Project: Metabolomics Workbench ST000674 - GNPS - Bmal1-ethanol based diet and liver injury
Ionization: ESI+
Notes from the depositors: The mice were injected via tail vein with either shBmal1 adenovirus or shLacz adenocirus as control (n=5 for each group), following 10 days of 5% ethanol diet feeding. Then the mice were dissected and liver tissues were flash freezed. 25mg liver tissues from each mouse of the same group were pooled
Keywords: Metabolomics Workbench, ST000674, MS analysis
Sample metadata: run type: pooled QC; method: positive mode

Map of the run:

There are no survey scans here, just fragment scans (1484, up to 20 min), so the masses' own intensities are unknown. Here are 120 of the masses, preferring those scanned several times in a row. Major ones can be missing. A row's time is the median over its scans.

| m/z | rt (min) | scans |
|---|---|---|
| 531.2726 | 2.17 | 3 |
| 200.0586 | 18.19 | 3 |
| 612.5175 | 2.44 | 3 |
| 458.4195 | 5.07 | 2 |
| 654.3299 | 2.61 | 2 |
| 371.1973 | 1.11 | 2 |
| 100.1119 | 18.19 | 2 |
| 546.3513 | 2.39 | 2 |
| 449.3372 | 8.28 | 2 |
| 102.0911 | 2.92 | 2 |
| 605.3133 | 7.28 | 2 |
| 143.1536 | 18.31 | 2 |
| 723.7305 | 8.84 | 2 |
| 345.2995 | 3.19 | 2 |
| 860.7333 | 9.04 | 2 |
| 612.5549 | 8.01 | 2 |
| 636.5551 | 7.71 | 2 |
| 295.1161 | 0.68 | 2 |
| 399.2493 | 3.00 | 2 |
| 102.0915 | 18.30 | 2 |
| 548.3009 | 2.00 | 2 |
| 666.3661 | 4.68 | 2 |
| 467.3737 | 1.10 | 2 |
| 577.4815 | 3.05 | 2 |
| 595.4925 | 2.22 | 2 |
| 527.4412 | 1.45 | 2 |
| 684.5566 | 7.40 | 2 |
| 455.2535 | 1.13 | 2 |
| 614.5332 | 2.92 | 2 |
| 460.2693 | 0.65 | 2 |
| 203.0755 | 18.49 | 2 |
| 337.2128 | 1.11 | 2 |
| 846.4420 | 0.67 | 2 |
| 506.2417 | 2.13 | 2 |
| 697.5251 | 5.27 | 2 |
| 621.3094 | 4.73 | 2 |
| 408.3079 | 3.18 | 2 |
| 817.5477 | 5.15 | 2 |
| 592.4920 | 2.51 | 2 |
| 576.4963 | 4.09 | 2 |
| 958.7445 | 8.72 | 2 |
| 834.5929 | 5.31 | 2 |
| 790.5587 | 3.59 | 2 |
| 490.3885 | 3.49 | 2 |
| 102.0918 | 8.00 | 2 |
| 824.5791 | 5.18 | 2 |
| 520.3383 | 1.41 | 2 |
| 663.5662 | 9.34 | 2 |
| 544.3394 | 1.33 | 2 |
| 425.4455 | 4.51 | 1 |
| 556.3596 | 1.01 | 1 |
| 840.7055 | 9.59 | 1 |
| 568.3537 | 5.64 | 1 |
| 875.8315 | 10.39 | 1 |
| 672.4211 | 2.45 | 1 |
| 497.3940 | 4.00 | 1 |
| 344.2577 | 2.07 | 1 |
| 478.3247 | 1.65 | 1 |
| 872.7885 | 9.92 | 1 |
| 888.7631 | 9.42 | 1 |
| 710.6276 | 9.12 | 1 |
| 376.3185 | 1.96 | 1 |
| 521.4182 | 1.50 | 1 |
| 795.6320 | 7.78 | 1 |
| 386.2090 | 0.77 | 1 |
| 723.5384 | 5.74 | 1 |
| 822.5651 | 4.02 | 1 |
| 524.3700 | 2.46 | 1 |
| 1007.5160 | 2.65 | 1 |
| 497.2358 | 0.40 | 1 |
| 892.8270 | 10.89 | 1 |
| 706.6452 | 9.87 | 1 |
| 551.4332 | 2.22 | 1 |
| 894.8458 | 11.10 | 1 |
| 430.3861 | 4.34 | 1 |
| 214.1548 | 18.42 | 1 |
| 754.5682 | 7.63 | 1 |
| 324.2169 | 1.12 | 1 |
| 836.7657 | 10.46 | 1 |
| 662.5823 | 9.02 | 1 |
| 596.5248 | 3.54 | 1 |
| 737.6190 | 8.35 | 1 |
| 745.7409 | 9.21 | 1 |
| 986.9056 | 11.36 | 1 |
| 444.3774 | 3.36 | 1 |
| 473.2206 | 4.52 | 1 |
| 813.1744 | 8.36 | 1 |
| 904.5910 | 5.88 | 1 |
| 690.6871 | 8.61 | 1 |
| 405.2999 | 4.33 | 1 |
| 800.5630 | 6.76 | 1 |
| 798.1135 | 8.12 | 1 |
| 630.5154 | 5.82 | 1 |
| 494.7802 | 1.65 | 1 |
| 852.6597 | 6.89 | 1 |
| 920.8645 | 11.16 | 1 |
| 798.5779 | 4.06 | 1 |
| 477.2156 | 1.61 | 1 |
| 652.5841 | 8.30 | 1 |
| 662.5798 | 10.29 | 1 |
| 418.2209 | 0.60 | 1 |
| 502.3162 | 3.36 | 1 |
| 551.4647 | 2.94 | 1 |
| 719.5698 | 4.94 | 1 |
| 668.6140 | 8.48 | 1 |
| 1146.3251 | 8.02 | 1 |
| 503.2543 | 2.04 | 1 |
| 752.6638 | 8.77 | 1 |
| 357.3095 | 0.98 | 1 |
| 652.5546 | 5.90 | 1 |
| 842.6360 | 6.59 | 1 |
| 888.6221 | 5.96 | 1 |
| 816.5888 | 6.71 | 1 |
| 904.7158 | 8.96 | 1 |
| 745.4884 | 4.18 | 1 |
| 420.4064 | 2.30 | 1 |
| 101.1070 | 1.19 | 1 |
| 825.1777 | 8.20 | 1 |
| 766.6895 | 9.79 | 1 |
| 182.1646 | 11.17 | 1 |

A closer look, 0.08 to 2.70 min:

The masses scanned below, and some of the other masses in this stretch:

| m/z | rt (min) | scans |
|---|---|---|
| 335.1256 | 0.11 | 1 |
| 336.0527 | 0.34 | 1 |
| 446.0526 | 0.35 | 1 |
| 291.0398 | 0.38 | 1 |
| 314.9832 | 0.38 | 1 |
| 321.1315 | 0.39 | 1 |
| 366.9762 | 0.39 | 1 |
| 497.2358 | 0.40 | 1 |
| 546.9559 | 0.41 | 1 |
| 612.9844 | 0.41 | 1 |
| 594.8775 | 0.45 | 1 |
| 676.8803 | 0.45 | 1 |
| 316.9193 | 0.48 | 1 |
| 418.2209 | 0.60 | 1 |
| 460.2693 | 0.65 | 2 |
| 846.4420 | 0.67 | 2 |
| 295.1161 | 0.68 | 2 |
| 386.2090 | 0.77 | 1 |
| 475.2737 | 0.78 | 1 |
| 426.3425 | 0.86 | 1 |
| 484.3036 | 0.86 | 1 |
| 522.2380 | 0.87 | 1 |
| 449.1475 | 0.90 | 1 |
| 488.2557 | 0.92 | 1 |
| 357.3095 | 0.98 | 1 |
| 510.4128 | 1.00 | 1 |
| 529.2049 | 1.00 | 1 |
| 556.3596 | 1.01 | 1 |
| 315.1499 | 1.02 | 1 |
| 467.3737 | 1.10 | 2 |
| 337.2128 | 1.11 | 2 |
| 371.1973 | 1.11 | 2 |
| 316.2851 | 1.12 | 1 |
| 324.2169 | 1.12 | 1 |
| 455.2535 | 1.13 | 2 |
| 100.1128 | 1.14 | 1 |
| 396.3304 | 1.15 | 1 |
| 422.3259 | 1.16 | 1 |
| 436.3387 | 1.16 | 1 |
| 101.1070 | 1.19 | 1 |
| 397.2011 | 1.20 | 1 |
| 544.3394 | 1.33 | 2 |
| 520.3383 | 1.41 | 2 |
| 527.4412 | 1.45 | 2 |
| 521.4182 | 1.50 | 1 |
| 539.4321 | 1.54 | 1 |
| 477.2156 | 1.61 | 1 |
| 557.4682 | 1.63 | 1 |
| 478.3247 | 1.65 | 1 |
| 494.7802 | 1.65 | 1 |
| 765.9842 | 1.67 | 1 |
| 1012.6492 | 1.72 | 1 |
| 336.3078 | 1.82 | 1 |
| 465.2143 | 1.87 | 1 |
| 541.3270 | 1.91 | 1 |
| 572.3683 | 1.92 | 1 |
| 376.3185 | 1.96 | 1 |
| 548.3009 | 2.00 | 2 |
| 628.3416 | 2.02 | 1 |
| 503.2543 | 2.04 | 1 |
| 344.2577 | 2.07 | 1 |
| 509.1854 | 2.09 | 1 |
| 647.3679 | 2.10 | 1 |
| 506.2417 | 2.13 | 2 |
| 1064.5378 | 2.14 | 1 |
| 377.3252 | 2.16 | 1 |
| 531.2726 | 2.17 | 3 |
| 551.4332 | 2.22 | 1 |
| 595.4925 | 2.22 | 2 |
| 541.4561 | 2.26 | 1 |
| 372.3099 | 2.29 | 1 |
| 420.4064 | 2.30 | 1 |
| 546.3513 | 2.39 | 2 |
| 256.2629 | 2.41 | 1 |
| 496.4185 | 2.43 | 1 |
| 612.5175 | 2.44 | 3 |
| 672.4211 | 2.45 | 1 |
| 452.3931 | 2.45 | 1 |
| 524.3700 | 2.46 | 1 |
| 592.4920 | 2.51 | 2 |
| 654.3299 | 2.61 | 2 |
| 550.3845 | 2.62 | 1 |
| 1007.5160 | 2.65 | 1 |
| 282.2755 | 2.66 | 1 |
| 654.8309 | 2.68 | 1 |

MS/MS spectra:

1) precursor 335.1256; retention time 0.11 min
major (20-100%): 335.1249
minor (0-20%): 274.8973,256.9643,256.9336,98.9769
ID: The ion is C19H20NaO4+. This ion alone may not settle the call.

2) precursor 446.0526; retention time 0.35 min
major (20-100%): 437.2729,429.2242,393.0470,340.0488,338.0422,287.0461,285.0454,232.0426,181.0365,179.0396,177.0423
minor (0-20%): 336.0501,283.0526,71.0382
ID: Tentative formulas, best first: C12H20N3O11S2+, score 0.12.

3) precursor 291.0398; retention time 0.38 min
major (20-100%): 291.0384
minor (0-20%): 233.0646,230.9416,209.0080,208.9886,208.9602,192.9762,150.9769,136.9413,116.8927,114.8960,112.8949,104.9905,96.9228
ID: Reads as inorganic or metal-containing ion.

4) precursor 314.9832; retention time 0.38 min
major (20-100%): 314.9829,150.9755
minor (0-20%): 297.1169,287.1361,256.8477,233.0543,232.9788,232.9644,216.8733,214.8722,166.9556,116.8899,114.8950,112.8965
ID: Reads as inorganic or metal-containing ion.

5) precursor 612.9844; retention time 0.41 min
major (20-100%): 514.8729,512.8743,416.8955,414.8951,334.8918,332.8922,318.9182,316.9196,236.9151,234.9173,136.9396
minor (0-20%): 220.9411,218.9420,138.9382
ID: Reads as inorganic or metal-containing ion.

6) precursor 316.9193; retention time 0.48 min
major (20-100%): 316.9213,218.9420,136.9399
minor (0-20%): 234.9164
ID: Likely salt cluster ion: C4H9O8PNaK2+.

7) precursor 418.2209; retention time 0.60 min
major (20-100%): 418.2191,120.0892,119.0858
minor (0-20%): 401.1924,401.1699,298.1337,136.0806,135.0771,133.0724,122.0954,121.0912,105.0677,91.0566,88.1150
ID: By mass alone: 119.0858 C9H11+.

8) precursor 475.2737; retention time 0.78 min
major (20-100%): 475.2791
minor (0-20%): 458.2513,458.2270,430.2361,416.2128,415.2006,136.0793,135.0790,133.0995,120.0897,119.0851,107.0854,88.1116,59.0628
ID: By mass alone: 119.0851 C9H11+, 107.0854 C8H11+, 88.1116 C5H14N+.

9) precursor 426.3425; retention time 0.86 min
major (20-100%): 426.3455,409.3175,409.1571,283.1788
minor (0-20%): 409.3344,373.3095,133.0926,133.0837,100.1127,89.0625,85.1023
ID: Precursor loses NH3 to 409.3175. By mass alone: 100.1127 C6H14N+.

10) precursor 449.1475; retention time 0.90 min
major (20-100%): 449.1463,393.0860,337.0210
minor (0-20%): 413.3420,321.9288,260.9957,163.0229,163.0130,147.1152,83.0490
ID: Tentative formulas, best first: C21H26N2O7P+, score 0.15. Precursor loses C4H8 to 393.0860.

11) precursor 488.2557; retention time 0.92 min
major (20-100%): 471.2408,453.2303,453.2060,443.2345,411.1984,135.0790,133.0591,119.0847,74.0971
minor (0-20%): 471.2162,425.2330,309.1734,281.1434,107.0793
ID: Precursor loses CH3NO to 443.2345. By mass alone: 119.0847 C9H11+, 74.0971 C4H12N+.

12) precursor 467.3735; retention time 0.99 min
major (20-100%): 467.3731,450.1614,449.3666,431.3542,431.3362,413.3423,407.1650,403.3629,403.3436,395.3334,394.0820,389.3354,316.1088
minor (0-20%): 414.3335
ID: Precursor loses 2 H2O to 431.3542, 3 H2O to 413.3423.

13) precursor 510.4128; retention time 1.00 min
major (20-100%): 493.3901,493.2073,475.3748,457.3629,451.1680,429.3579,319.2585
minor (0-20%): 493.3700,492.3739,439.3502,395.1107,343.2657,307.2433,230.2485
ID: Best ion formula, uncertain: C30H56NO5+.

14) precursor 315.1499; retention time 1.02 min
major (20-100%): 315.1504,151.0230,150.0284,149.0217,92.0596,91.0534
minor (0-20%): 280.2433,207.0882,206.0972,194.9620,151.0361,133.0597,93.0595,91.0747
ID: By mass alone: 91.0747 C4H11O2+, 91.0534 C7H7+. Commonly read as 91.0534 (benzyl or tropylium), though other structures fit.

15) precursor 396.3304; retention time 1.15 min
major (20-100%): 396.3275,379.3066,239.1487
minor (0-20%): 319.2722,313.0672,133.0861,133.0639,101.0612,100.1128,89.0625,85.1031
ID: By mass alone: 133.0861 C6H13O3+, 100.1128 C6H14N+. Commonly read as 133.0861 (polyethylene glycol unit), though other structures fit.

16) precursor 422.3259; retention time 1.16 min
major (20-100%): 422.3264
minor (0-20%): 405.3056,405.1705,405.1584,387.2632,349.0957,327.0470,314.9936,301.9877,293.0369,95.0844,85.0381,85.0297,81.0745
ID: Best ion formula, uncertain: C25H44NO4+.

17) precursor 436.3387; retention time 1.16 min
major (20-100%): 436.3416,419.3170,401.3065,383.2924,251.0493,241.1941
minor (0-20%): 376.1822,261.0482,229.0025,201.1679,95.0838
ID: Tentative formulas, best first: C26H46NO4+, score 0.22.

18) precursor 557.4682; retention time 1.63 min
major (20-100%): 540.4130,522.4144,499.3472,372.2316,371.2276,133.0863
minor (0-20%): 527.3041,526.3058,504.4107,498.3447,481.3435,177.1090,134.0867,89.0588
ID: By mass alone: 133.0863 C6H13O3+, 89.0588 C4H9O2+. Commonly read as 133.0863 (polyethylene glycol unit), 89.0588 (polyethylene glycol unit), though other structures fit.

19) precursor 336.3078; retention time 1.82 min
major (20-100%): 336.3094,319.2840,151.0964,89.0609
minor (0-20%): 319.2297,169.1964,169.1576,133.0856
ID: Likely Triethylene Glycol Monododecyl Ether, CCCCCCCCCCCCOCCOCCOCCO or a close isomer (C18H38O4, [M+NH4]+). Class: Organooxygen compounds.
Fragment ions:
- 336.3094: C18H42NO4+ (precursor)
- 319.2840: C18H39O4+ (NH3 lost)
- 151.0964: C6H15O4+

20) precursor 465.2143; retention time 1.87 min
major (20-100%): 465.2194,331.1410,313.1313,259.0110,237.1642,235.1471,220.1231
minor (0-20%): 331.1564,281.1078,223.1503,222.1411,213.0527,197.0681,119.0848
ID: By mass alone: 119.0848 C9H11+.

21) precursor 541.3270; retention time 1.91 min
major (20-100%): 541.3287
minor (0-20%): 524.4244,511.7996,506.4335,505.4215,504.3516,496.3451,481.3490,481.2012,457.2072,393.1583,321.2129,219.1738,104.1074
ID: By mass alone: 104.1074 C5H14NO+. Commonly read as 104.1074 (choline), though other structures fit.

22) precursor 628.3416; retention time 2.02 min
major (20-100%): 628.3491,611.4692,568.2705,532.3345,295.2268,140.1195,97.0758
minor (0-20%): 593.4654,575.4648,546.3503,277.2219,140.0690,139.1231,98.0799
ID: By mass alone: 139.1231 C8H15N2+, 97.0758 C5H9N2+.

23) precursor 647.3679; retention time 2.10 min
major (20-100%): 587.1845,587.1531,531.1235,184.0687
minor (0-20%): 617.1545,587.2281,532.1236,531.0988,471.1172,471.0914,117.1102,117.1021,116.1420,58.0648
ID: By mass alone: 117.1021 C5H13N2O+, 58.0648 C3H8N+.

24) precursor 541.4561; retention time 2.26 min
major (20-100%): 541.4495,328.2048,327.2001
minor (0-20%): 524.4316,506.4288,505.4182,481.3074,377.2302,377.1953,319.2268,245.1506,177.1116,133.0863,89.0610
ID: Precursor loses NH3 to 524.4316. By mass alone: 133.0863 C6H13O3+. Commonly read as 133.0863 (polyethylene glycol unit), though other structures fit.

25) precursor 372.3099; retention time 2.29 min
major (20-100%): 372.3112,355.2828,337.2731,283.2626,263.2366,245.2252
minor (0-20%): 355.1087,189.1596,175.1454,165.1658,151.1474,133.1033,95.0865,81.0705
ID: Lipid MG 18:2 (C21H38O4, [M+NH4]+); chains and positions are not fixed.
Fragment ions:
- 372.3112: C21H42NO4+ (precursor)
- 355.2828: C21H39O4+ (NH3 lost)
- 337.2731: C21H37O3+ (H2O + NH3 lost)
- 283.2626: C18H35O2+ (C3H7NO2 lost)
- 263.2366: C18H31O+
- 245.2252: C18H29+
- 151.1474: C11H19+
- 81.0705: C6H9+

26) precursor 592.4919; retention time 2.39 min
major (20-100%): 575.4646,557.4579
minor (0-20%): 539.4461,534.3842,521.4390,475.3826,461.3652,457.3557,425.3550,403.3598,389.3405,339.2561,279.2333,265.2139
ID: Likely formula C36H62O5 ([M+NH4]+, ion C36H66NO5+).
Fragment ions:
- 575.4646: C36H63O5+ (NH3 lost)
- 557.4579: C36H61O4+ (H2O + NH3 lost)
- 539.4461: C36H59O3+ (2 H2O + NH3 lost)
- 389.3405: C26H45O2+
- 279.2333: C18H31O2+

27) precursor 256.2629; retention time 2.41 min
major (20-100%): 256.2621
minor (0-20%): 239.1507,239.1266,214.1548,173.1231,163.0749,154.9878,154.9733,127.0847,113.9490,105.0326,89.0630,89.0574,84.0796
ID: Best ion formula, uncertain: C16H34NO+. This spectrum alone may not be enough to confirm it.

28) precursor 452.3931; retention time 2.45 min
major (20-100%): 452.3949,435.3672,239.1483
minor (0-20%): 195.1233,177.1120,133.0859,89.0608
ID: Likely formula C24H50O6 ([M+NH4]+, ion C24H54NO6+). Class: Organooxygen compounds.
Candidates for C24H50O6 [M+NH4]+, with the chance of each:
- 0.43 CCCCCCCCCCCCCCOCCOCCOCCOCCOCCO
- 0.05 CCCCCCCCCCCCC(C)OCCOCCOCCOCCOCCO (in silico)
- 0.52 none of these
Fragment ions:
- 452.3949: C24H54NO6+ (precursor)
- 435.3672: C24H51O6+ (NH3 lost)
- 239.1483: C10H23O6+

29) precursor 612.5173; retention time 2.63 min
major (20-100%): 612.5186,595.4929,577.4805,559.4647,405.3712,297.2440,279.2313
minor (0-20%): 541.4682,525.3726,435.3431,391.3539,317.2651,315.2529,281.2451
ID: The ion is C36H70NO6+.
Fragment ions:
- 612.5186: C36H70NO6+ (precursor)
- 595.4929: C36H67O6+ (NH3 lost)
- 577.4805: C36H65O5+ (H2O + NH3 lost)
- 405.3712: C27H49O2+
- 315.2529: C18H35O4+
- 297.2440: C21H31N+•
- 279.2313: C18H31O2+

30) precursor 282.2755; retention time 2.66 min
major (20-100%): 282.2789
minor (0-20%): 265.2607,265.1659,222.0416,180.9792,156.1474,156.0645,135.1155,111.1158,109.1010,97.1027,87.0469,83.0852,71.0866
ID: No confident match or formula.

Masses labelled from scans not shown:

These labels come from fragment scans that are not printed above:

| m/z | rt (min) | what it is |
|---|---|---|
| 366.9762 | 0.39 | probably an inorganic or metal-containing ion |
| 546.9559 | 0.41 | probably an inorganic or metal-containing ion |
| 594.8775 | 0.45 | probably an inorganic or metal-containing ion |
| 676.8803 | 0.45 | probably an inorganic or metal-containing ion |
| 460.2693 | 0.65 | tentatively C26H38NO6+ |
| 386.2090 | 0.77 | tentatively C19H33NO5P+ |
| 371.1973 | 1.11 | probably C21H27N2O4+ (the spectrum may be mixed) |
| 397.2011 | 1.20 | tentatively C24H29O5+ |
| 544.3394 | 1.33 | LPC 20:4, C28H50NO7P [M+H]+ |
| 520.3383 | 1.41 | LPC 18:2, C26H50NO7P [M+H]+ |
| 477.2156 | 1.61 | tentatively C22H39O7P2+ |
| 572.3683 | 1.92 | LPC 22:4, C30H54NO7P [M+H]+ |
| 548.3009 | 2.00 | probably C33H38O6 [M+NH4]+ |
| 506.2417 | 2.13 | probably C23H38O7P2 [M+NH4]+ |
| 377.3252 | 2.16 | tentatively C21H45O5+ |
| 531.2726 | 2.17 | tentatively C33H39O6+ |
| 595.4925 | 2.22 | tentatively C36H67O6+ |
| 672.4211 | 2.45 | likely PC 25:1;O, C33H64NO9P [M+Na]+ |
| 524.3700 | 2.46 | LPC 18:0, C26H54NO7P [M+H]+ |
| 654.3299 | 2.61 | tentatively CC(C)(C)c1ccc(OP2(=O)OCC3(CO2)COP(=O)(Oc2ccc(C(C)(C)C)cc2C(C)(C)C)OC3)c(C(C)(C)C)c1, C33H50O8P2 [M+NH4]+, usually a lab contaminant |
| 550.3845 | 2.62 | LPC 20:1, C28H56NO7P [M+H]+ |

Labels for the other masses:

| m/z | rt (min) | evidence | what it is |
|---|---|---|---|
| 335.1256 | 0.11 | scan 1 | probably C19H20NaO4+ |
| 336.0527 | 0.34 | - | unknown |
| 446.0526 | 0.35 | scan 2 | unknown |
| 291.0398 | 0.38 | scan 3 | probably an inorganic or metal-containing ion |
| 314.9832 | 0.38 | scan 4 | probably an inorganic or metal-containing ion |
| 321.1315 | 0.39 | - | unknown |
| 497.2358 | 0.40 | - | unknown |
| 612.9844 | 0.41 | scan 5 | probably an inorganic or metal-containing ion |
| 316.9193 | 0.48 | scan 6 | probably a salt cluster ion |
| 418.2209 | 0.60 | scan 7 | unknown |
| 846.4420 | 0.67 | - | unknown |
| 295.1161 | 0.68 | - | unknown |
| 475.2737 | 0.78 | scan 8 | unknown |
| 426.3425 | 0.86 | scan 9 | unknown |
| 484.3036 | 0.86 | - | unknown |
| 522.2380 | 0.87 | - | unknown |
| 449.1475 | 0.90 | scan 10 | unknown |
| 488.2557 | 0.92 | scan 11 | unknown |
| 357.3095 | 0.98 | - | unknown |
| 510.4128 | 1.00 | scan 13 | tentatively C30H56NO5+ |
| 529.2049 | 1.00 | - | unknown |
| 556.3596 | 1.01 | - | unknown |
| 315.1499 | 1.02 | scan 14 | unknown |
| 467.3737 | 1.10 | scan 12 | unknown |
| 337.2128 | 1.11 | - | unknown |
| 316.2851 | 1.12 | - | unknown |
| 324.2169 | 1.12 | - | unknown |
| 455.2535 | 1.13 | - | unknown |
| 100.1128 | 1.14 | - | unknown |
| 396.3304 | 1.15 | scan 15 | unknown |
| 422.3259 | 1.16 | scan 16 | tentatively C25H44NO4+ |
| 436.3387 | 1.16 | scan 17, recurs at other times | unknown (perhaps background, or a peak's tail) |
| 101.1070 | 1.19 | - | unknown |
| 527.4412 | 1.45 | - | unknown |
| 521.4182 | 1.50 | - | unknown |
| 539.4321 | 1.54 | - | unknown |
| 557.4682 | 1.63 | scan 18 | unknown |
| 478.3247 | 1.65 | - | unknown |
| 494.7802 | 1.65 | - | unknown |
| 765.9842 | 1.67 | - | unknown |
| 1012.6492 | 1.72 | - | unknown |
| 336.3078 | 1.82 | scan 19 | likely Triethylene Glycol Monododecyl Ether or an isomer, C18H38O4 [M+NH4]+, usually a lab contaminant |
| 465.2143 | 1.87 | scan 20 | unknown |
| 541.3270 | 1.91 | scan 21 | unknown |
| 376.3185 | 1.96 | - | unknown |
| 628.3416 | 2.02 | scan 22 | unknown |
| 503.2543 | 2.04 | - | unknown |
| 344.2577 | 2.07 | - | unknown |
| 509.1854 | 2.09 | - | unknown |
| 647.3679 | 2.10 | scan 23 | unknown |
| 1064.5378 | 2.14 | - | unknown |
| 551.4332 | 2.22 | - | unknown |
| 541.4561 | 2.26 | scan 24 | unknown |
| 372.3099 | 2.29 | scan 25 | MG 18:2, C21H38O4 [M+NH4]+ |
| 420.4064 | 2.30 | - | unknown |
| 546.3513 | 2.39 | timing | probably [M+Na]+ of the molecule that gives 524.3700 (LPC 18:0) |
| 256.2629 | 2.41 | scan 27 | tentatively C16H34NO+ |
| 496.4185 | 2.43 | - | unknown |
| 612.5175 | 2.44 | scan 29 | C36H70NO6+ |
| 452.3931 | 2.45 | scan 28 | probably C24H50O6 [M+NH4]+ |
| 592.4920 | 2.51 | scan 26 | probably C36H62O5 [M+NH4]+ |
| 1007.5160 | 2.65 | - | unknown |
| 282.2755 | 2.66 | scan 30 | unknown |
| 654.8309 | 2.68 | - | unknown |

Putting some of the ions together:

- At 2.46 min, 2 masses probably come from one molecule, LPC 18:0 (C26H54NO7P): 524.3700 [M+H]+ and 546.3513 [M+Na]+.